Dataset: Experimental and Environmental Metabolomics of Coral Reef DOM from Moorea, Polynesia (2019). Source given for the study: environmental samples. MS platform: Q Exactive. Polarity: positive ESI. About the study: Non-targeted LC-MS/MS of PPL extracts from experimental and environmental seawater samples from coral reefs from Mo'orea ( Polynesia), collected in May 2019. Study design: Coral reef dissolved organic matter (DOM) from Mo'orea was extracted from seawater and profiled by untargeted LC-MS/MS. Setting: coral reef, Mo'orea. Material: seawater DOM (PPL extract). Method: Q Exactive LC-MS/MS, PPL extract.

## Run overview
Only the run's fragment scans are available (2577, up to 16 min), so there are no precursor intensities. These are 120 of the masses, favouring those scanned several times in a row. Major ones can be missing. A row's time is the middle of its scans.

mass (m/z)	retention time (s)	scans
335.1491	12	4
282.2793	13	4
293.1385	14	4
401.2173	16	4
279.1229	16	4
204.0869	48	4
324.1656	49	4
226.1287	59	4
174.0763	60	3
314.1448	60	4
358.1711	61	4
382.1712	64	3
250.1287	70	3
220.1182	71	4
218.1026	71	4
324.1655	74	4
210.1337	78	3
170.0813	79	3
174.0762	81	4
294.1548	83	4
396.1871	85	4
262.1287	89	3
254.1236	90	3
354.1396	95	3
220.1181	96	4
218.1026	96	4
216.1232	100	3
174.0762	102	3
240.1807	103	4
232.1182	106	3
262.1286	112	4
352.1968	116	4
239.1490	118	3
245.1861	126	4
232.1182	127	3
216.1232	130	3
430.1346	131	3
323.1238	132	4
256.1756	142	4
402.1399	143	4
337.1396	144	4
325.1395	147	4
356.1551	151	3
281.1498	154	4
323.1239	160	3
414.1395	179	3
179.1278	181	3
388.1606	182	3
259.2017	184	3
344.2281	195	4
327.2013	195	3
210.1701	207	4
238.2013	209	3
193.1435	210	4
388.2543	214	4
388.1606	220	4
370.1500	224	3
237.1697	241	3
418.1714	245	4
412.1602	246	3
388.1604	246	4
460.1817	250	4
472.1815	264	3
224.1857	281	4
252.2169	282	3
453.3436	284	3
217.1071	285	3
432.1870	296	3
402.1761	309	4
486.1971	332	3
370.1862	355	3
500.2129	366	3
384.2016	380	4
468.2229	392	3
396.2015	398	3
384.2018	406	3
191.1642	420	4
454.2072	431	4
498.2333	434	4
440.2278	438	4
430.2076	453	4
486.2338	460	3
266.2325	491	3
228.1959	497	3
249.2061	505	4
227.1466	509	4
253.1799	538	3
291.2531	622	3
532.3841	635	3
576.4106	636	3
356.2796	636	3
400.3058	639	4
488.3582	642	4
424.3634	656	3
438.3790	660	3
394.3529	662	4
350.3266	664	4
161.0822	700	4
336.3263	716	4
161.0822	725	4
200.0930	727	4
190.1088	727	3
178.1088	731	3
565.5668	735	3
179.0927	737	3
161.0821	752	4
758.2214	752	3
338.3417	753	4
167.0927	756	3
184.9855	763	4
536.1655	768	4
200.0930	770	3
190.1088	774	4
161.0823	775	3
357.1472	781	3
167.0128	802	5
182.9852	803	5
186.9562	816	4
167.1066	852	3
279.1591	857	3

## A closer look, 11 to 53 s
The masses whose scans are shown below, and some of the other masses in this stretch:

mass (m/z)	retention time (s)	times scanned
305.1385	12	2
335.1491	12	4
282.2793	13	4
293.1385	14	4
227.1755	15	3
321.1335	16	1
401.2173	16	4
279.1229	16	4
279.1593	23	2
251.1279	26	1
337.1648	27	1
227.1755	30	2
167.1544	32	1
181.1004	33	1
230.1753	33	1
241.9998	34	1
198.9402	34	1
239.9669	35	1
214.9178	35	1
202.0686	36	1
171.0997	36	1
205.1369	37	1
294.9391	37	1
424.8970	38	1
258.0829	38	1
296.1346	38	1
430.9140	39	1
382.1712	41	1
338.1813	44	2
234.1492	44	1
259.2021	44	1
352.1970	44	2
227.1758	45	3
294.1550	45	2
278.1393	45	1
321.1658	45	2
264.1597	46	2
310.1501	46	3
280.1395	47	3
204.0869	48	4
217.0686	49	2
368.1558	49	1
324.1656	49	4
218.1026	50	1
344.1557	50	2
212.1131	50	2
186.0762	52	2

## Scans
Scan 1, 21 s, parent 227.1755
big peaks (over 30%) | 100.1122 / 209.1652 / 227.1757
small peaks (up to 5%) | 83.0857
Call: Composition C12H23N2O2+; not identified further. (p = 1.00).
Peaks:
  m/z 227.1757 C12H23N2O2+ (precursor)
  m/z 209.1652 C12H21N2O+ loss of H2O
  m/z 100.1122 C6H14N+
  m/z 83.0857 C6H11+

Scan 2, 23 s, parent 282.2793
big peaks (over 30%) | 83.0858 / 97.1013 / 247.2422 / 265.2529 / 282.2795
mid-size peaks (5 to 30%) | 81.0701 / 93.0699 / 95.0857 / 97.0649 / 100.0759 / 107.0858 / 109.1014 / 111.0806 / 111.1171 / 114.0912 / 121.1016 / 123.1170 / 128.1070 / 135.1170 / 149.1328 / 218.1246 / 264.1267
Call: C18H35NO, [M+H]+: FA 18:1 amide or an isomer (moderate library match).
Peaks:
  m/z 282.2795 C18H36NO+ (precursor)
  m/z 265.2529 C18H33O+ loss of NH3
  m/z 247.2422 C18H31+ loss of H2O + NH3
  m/z 149.1328 C11H17+
  m/z 135.1170 C10H15+
  m/z 128.1070 C7H14NO+
  m/z 123.1170 C9H15+
  m/z 121.1016 C9H13+
  m/z 114.0912 C6H12NO+
  m/z 111.1171 C8H15+
  m/z 111.0806 C7H11O+
  m/z 109.1014 C8H13+
  m/z 107.0858 C8H11+
  m/z 100.0759 C5H10NO+
  m/z 97.1013 C7H13+
  m/z 97.0649 C6H9O+
  m/z 95.0857 C7H11+
  m/z 93.0699 C7H9+
  m/z 83.0858 C6H11+
  m/z 81.0701 C6H9+

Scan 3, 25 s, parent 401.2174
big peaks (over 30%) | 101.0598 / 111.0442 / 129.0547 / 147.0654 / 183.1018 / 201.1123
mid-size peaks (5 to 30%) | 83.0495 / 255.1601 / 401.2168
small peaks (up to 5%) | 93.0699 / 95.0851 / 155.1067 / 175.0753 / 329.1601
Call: Composition C20H33O8+; not identified further. (p = 1.00).
Peaks:
  m/z 401.2168 C20H33O8+ (precursor)
  m/z 255.1601 C14H23O4+
  m/z 201.1123 C10H17O4+
  m/z 183.1018 C10H15O3+
  m/z 147.0654 C6H11O4+
  m/z 129.0547 C6H9O3+
  m/z 111.0442 C6H7O2+
  m/z 101.0598 C5H9O2+
  m/z 83.0495 C5H7O+

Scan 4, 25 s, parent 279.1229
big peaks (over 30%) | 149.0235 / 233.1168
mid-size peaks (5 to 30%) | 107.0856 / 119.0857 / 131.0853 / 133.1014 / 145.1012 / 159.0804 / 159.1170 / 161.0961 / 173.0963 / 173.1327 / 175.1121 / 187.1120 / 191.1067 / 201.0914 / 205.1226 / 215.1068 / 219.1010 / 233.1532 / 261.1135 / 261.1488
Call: Ion C15H19O5+, likely [M+H]+ of C15H18O5; structure open. (p = 0.70).
Peaks:
  m/z 233.1168 C14H17O3+ loss of CH2O2
  m/z 219.1010 C13H15O3+ loss of C2H4O2
  m/z 215.1068 C14H15O2+ loss of CH2O2 + H2O
  m/z 205.1226 C13H17O2+ loss of C2H2O3
  m/z 201.0914 C13H13O2+ loss of C2H6O3
  m/z 191.1067 C12H15O2+ loss of C3H4O3
  m/z 187.1120 C13H15O+ loss of C2H4O4
  m/z 175.1121 C12H15O+
  m/z 173.1327 C13H17+
  m/z 173.0963 C12H13O+
  m/z 161.0961 C11H13O+
  m/z 159.1170 C12H15+
  m/z 159.0804 C11H11O+
  m/z 149.0235 C8H5O3+
  m/z 145.1012 C11H13+
  m/z 133.1014 C10H13+
  m/z 131.0853 C10H11+
  m/z 119.0857 C9H11+
  m/z 107.0856 C8H11+

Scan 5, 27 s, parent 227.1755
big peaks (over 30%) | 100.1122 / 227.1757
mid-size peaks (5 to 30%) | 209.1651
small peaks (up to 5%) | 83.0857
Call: Composition C12H23N2O2+; not identified further. (p = 1.00).
Peaks:
  m/z 227.1757 C12H23N2O2+ (precursor)
  m/z 209.1651 C12H21N2O+ loss of H2O
  m/z 100.1122 C6H14N+
  m/z 83.0857 C6H11+

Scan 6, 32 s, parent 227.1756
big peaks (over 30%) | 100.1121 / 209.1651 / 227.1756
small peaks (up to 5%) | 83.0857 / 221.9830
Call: Composition C12H23N2O2+; not identified further. (p = 1.00).
Peaks:
  m/z 227.1756 C12H23N2O2+ (precursor)
  m/z 209.1651 C12H21N2O+ loss of H2O
  m/z 100.1121 C6H14N+
  m/z 83.0857 C6H11+

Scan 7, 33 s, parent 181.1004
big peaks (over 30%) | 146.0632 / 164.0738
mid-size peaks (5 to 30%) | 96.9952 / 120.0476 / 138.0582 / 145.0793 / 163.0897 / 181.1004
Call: Ion C6H17N2O2S+, likely [M+H]+ of C6H16N2O2S; structure open. (p = 0.77).
Peaks:
  m/z 181.1004 C6H17N2O2S+ (precursor)
  m/z 164.0738 C6H14NO2S+ loss of NH3
  m/z 163.0897 C6H15N2OS+ loss of H2O
  m/z 146.0632 C6H12NOS+ loss of H2O + NH3
  m/z 145.0793 C6H13N2S+ loss of 2 H2O
  m/z 138.0582 C4H12NO2S+ loss of C2H5N
  m/z 120.0476 C4H10NOS+ loss of C2H7NO

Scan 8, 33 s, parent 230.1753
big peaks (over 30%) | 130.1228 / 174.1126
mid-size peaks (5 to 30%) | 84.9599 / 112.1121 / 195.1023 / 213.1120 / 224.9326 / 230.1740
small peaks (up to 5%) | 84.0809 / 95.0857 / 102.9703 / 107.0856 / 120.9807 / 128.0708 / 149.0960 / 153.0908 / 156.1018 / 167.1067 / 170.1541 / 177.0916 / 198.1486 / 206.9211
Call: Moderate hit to Icaridin, CCC(C)OC(=O)N1CCCCC1CCO; C12H23NO3 as [M+H]+. The formula is firmer than the structure.
Peaks:
  m/z 230.1740 C12H24NO3+ (precursor)
  m/z 174.1126 C8H16NO3+ loss of C4H8
  m/z 156.1018 C8H14NO2+ loss of C4H10O
  m/z 130.1228 C7H16NO+
  m/z 128.0708 C6H10NO2+
  m/z 112.1121 C7H14N+
  m/z 95.0857 C7H11+
  m/z 84.0809 C5H10N+

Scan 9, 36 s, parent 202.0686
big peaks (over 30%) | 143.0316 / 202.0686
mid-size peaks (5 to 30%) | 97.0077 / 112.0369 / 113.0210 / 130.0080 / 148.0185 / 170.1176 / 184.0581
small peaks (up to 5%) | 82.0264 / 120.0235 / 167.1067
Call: [M+Na]+ of C6H13NO5; best candidate, uncertain: Glucosamine, NC1C(O)OC(CO)C(O)C1O. (p = 0.57).
Chance of each structure for C6H13NO5 [M+Na]+:
  Glucosamine, NC1C(O)OC(CO)C(O)C1O, p=57%
  2-amino-3,4,5,6-tetrahydroxyhexanal, NC(C=O)C(O)C(O)C(O)CO, p=10%
  other, p=33%
Peaks:
  m/z 202.0686 C6H13NNaO5+ (precursor)
  m/z 184.0581 C6H11NNaO4+ loss of H2O
  m/z 143.0316 C4H8NaO4+ loss of C2H5NO
  m/z 113.0210 C3H6NaO3+ loss of C3H7NO2
  m/z 112.0369 C3H7NNaO2+ loss of C3H6O3

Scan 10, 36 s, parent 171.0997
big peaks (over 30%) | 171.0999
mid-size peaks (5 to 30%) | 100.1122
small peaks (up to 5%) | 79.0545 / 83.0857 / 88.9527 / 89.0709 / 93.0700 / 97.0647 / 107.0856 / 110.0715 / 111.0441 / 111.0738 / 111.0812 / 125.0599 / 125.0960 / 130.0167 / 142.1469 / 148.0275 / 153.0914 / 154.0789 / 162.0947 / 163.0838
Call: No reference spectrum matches. No formula scored well. By mass alone: 125.0960 C8H13O+, 125.0599 C7H9O2+, 111.0441 C6H7O2+, 110.0715 C5H8N3+, 107.0856 C8H11+, 97.0647 C6H9O+, 83.0857 C6H11+.

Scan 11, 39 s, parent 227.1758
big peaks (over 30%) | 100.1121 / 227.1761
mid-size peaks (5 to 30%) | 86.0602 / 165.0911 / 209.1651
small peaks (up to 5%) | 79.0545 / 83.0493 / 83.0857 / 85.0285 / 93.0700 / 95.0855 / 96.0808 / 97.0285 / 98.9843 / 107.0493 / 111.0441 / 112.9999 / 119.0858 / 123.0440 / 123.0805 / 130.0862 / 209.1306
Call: Best ion formula, uncertain: C12H23N2O2+. (p = 0.81).
Peaks:
  m/z 227.1761 C12H23N2O2+ (precursor)
  m/z 209.1651 C12H21N2O+ loss of H2O
  m/z 123.0805 C8H11O+
  m/z 100.1121 C6H14N+
  m/z 86.0602 C4H8NO+
  m/z 83.0857 C6H11+

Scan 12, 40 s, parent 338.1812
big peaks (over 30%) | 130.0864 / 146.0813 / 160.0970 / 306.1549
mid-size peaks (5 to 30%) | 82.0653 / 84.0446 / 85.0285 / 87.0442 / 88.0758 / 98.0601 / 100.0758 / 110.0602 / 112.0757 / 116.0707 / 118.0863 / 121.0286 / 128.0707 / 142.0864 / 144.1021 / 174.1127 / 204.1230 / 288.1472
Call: Ion C14H28NO8+, likely [M+H]+ of C14H27NO8; structure open. (p = 0.98).
Peaks:
  m/z 306.1549 C13H24NO7+ loss of CH4O
  m/z 204.1230 C9H18NO4+
  m/z 174.1127 C8H16NO3+
  m/z 160.0970 C7H14NO3+
  m/z 146.0813 C6H12NO3+
  m/z 144.1021 C7H14NO2+
  m/z 142.0864 C7H12NO2+
  m/z 130.0864 C6H12NO2+
  m/z 128.0707 C6H10NO2+
  m/z 121.0286 C7H5O2+
  m/z 118.0863 C5H12NO2+
  m/z 116.0707 C5H10NO2+
  m/z 112.0757 C6H10NO+
  m/z 110.0602 C6H8NO+
  m/z 100.0758 C5H10NO+
  m/z 98.0601 C5H8NO+
  m/z 88.0758 C4H10NO+
  m/z 87.0442 C4H7O2+
  m/z 85.0285 C4H5O2+
  m/z 84.0446 C4H6NO+
  m/z 82.0653 C5H8N+

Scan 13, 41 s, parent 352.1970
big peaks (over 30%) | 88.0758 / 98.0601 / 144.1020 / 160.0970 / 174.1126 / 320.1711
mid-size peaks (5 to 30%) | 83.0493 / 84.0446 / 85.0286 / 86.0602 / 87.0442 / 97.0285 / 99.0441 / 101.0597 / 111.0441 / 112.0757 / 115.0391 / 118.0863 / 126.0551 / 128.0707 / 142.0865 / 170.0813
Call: Ion C15H30NO8+, likely [M+H]+ of C15H29NO8; structure open. (p = 0.96).
Peaks:
  m/z 320.1711 C14H26NO7+ loss of CH4O
  m/z 174.1126 C8H16NO3+
  m/z 170.0813 C8H12NO3+
  m/z 160.0970 C7H14NO3+
  m/z 144.1020 C7H14NO2+
  m/z 142.0865 C7H12NO2+
  m/z 128.0707 C6H10NO2+
  m/z 126.0551 C6H8NO2+
  m/z 118.0863 C5H12NO2+
  m/z 115.0391 C5H7O3+
  m/z 112.0757 C6H10NO+
  m/z 111.0441 C6H7O2+
  m/z 101.0597 C5H9O2+
  m/z 99.0441 C5H7O2+
  m/z 98.0601 C5H8NO+
  m/z 97.0285 C5H5O2+
  m/z 88.0758 C4H10NO+
  m/z 87.0442 C4H7O2+
  m/z 86.0602 C4H8NO+
  m/z 85.0286 C4H5O2+
  m/z 84.0446 C4H6NO+
  m/z 83.0493 C5H7O+

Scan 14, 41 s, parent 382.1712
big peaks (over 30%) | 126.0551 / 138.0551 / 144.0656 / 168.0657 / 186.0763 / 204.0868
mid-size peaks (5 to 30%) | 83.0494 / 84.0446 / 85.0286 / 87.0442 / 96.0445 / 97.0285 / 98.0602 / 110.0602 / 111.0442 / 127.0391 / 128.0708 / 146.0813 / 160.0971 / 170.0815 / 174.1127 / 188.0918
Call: Ion C15H28NO10+, likely [M+H]+ of C15H27NO10; structure open. (p = 0.96).
Peaks:
  m/z 204.0868 C8H14NO5+
  m/z 188.0918 C8H14NO4+
  m/z 186.0763 C8H12NO4+
  m/z 174.1127 C8H16NO3+
  m/z 170.0815 C8H12NO3+
  m/z 168.0657 C8H10NO3+
  m/z 160.0971 C7H14NO3+
  m/z 146.0813 C6H12NO3+
  m/z 144.0656 C6H10NO3+
  m/z 138.0551 C7H8NO2+
  m/z 128.0708 C6H10NO2+
  m/z 127.0391 C6H7O3+
  m/z 126.0551 C6H8NO2+
  m/z 111.0442 C6H7O2+
  m/z 110.0602 C6H8NO+
  m/z 98.0602 C5H8NO+
  m/z 97.0285 C5H5O2+
  m/z 96.0445 C5H6NO+
  m/z 87.0442 C4H7O2+
  m/z 85.0286 C4H5O2+
  m/z 84.0446 C4H6NO+
  m/z 83.0494 C5H7O+

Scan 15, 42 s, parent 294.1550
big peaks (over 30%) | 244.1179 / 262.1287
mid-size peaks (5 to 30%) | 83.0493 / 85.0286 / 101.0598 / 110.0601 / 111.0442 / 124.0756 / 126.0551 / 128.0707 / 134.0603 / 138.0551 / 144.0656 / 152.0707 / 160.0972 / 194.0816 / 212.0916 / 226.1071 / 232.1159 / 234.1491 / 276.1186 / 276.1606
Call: Ion C12H24NO7+, likely [M+H]+ of C12H23NO7; structure open. (p = 0.96). Likely class: Organooxygen compounds.
Peaks:
  m/z 262.1287 C11H20NO6+ loss of CH4O
  m/z 244.1179 C11H18NO5+
  m/z 226.1071 C11H16NO4+
  m/z 212.0916 C10H14NO4+
  m/z 194.0816 C10H12NO3+
  m/z 160.0972 C7H14NO3+
  m/z 152.0707 C8H10NO2+
  m/z 144.0656 C6H10NO3+
  m/z 138.0551 C7H8NO2+
  m/z 134.0603 C8H8NO+
  m/z 128.0707 C6H10NO2+
  m/z 126.0551 C6H8NO2+
  m/z 124.0756 C7H10NO+
  m/z 111.0442 C6H7O2+
  m/z 110.0601 C6H8NO+
  m/z 101.0598 C5H9O2+
  m/z 85.0286 C4H5O2+
  m/z 83.0493 C5H7O+

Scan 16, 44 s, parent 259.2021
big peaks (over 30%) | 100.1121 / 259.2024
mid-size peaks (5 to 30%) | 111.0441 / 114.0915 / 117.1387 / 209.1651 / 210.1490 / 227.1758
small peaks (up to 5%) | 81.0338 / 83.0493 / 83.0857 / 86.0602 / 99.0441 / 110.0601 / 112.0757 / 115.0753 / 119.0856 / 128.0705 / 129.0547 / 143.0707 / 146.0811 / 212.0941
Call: Ion C13H27N2O3+, likely [M+H]+ of C13H26N2O3; structure open. (p = 0.97).
Chance of each structure for C13H26N2O3 [M+H]+:
  methyl 6-(6-aminohexylamino)-6-oxohexanoate, COC(=O)CCCCC(=O)NCCCCCCN, p=45%
  7-(6-aminohexylamino)-7-oxoheptanoic acid, NCCCCCCNC(=O)CCCCCC(=O)O, p=18%
  other, p=37%
Peaks:
  m/z 259.2024 C13H27N2O3+ (precursor)
  m/z 227.1758 C12H23N2O2+ loss of CH4O
  m/z 210.1490 C12H20NO2+
  m/z 209.1651 C12H21N2O+
  m/z 117.1387 C6H17N2+
  m/z 114.0915 C6H12NO+
  m/z 111.0441 C6H7O2+
  m/z 100.1121 C6H14N+

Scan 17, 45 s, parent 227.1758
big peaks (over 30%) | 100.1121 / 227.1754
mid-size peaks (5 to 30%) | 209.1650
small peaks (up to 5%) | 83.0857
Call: Composition C12H23N2O2+; not identified further. (p = 1.00).
Peaks:
  m/z 227.1754 C12H23N2O2+ (precursor)
  m/z 209.1650 C12H21N2O+ loss of H2O
  m/z 100.1121 C6H14N+
  m/z 83.0857 C6H11+

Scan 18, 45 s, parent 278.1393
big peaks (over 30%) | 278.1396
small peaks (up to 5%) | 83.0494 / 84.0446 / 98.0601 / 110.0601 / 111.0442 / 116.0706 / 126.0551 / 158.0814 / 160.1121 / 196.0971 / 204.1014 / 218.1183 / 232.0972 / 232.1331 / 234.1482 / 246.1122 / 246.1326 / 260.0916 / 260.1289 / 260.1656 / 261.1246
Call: Composition C15H20NO4+; not identified further. (p = 1.00).
Peaks:
  m/z 278.1396 C15H20NO4+ (precursor)
  m/z 260.1289 C15H18NO3+ loss of H2O
  m/z 246.1122 C14H16NO3+ loss of CH4O
  m/z 234.1482 C14H20NO2+ loss of CO2
  m/z 232.1331 C14H18NO2+ loss of CH2O2
  m/z 232.0972 C13H14NO3+ loss of C2H6O
  m/z 218.1183 C13H16NO2+ loss of C2H4O2
  m/z 204.1014 C12H14NO2+ loss of C3H6O2
  m/z 196.0971 C10H14NO3+ loss of C5H6O
  m/z 160.1121 C11H14N+
  m/z 158.0814 C7H12NO3+
  m/z 126.0551 C6H8NO2+
  m/z 116.0706 C5H10NO2+
  m/z 111.0442 C6H7O2+
  m/z 110.0601 C6H8NO+
  m/z 98.0601 C5H8NO+
  m/z 84.0446 C4H6NO+
  m/z 83.0494 C5H7O+

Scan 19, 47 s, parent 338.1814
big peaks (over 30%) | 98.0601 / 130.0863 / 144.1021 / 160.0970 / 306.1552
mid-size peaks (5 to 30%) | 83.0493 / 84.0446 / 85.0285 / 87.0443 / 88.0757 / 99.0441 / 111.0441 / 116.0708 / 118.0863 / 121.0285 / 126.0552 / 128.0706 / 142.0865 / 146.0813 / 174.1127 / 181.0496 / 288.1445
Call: Ion C14H28NO8+, likely [M+H]+ of C14H27NO8; structure open. (p = 0.98).
Peaks:
  m/z 306.1552 C13H24NO7+ loss of CH4O
  m/z 288.1445 C13H22NO6+
  m/z 181.0496 C9H9O4+
  m/z 174.1127 C8H16NO3+
  m/z 160.0970 C7H14NO3+
  m/z 146.0813 C6H12NO3+
  m/z 144.1021 C7H14NO2+
  m/z 142.0865 C7H12NO2+
  m/z 130.0863 C6H12NO2+
  m/z 128.0706 C6H10NO2+
  m/z 126.0552 C6H8NO2+
  m/z 121.0285 C7H5O2+
  m/z 118.0863 C5H12NO2+
  m/z 116.0708 C5H10NO2+
  m/z 111.0441 C6H7O2+
  m/z 99.0441 C5H7O2+
  m/z 98.0601 C5H8NO+
  m/z 88.0757 C4H10NO+
  m/z 87.0443 C4H7O2+
  m/z 85.0285 C4H5O2+
  m/z 84.0446 C4H6NO+
  m/z 83.0493 C5H7O+

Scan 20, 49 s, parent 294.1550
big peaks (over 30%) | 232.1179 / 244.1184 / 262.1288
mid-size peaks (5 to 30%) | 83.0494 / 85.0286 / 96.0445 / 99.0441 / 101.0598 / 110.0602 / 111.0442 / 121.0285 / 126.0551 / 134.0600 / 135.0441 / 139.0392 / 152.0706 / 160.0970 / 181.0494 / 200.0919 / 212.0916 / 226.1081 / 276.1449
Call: Ion C12H24NO7+, likely [M+H]+ of C12H23NO7; structure open. (p = 0.95).
Peaks:
  m/z 276.1449 C12H22NO6+ loss of H2O
  m/z 262.1288 C11H20NO6+ loss of CH4O
  m/z 244.1184 C11H18NO5+
  m/z 232.1179 C10H18NO5+ loss of C2H6O2
  m/z 226.1081 C11H16NO4+
  m/z 212.0916 C10H14NO4+
  m/z 200.0919 C9H14NO4+
  m/z 181.0494 C9H9O4+
  m/z 160.0970 C7H14NO3+
  m/z 152.0706 C8H10NO2+
  m/z 139.0392 C7H7O3+
  m/z 135.0441 C8H7O2+
  m/z 134.0600 C8H8NO+
  m/z 126.0551 C6H8NO2+
  m/z 121.0285 C7H5O2+
  m/z 111.0442 C6H7O2+
  m/z 110.0602 C6H8NO+
  m/z 101.0598 C5H9O2+
  m/z 99.0441 C5H7O2+
  m/z 96.0445 C5H6NO+
  m/z 85.0286 C4H5O2+
  m/z 83.0494 C5H7O+

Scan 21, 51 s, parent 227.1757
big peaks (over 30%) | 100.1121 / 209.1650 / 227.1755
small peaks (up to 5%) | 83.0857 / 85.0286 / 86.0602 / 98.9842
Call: Composition C12H23N2O2+; not identified further. (p = 1.00).
Peaks:
  m/z 227.1755 C12H23N2O2+ (precursor)
  m/z 209.1650 C12H21N2O+ loss of H2O
  m/z 100.1121 C6H14N+

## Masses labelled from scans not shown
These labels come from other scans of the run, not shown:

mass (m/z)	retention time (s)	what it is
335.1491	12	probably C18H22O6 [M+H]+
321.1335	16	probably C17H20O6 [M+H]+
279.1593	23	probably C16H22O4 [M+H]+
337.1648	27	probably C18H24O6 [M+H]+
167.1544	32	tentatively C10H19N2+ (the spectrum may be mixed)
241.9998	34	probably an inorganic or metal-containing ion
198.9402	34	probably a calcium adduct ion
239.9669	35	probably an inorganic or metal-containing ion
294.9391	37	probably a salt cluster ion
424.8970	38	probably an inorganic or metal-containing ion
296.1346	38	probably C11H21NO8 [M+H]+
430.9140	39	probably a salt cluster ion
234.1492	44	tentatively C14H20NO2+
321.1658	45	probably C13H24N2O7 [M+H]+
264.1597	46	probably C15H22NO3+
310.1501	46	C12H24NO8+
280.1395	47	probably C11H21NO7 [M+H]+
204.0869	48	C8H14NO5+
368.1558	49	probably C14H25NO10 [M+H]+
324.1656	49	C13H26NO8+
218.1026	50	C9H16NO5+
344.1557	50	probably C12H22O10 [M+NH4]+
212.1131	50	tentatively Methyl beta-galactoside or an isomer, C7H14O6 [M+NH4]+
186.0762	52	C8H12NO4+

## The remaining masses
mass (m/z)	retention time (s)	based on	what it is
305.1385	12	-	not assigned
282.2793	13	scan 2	tentatively FA 18:1 amide or an isomer, C18H35NO [M+H]+, usually a lab contaminant
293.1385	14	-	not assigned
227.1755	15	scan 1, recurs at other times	C12H23N2O2+ (perhaps background, or a peak's tail)
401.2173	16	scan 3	C20H33O8+
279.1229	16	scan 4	probably C15H18O5 [M+H]+
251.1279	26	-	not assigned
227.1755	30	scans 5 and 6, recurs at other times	C12H23N2O2+ (perhaps background, or a peak's tail)
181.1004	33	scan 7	probably C6H16N2O2S [M+H]+
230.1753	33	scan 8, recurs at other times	tentatively Icaridin or an isomer, C12H23NO3 [M+H]+ (perhaps background, or a peak's tail)
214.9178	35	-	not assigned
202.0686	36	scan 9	tentatively Glucosamine, C6H13NO5 [M+Na]+
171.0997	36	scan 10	not assigned
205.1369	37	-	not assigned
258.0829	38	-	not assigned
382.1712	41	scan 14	probably C15H27NO10 [M+H]+
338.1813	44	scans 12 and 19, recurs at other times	probably C14H27NO8 [M+H]+ (perhaps background, or a peak's tail)
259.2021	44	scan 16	probably C13H26N2O3 [M+H]+
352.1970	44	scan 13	probably C15H29NO8 [M+H]+
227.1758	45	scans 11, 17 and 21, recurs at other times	tentatively C12H23N2O2+ (perhaps background, or a peak's tail)
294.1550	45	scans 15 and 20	probably C12H23NO7 [M+H]+
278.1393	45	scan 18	C15H20NO4+
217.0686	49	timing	probably [M+Na]+ of the molecule that gives 212.1131 (tentatively Methyl beta-galactoside or an isomer)

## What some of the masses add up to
- At 50 s, 2 masses probably come from one molecule, tentatively Methyl beta-galactoside or an isomer (C7H14O6): 212.1131 [M+NH4]+ and 217.0686 [M+Na]+.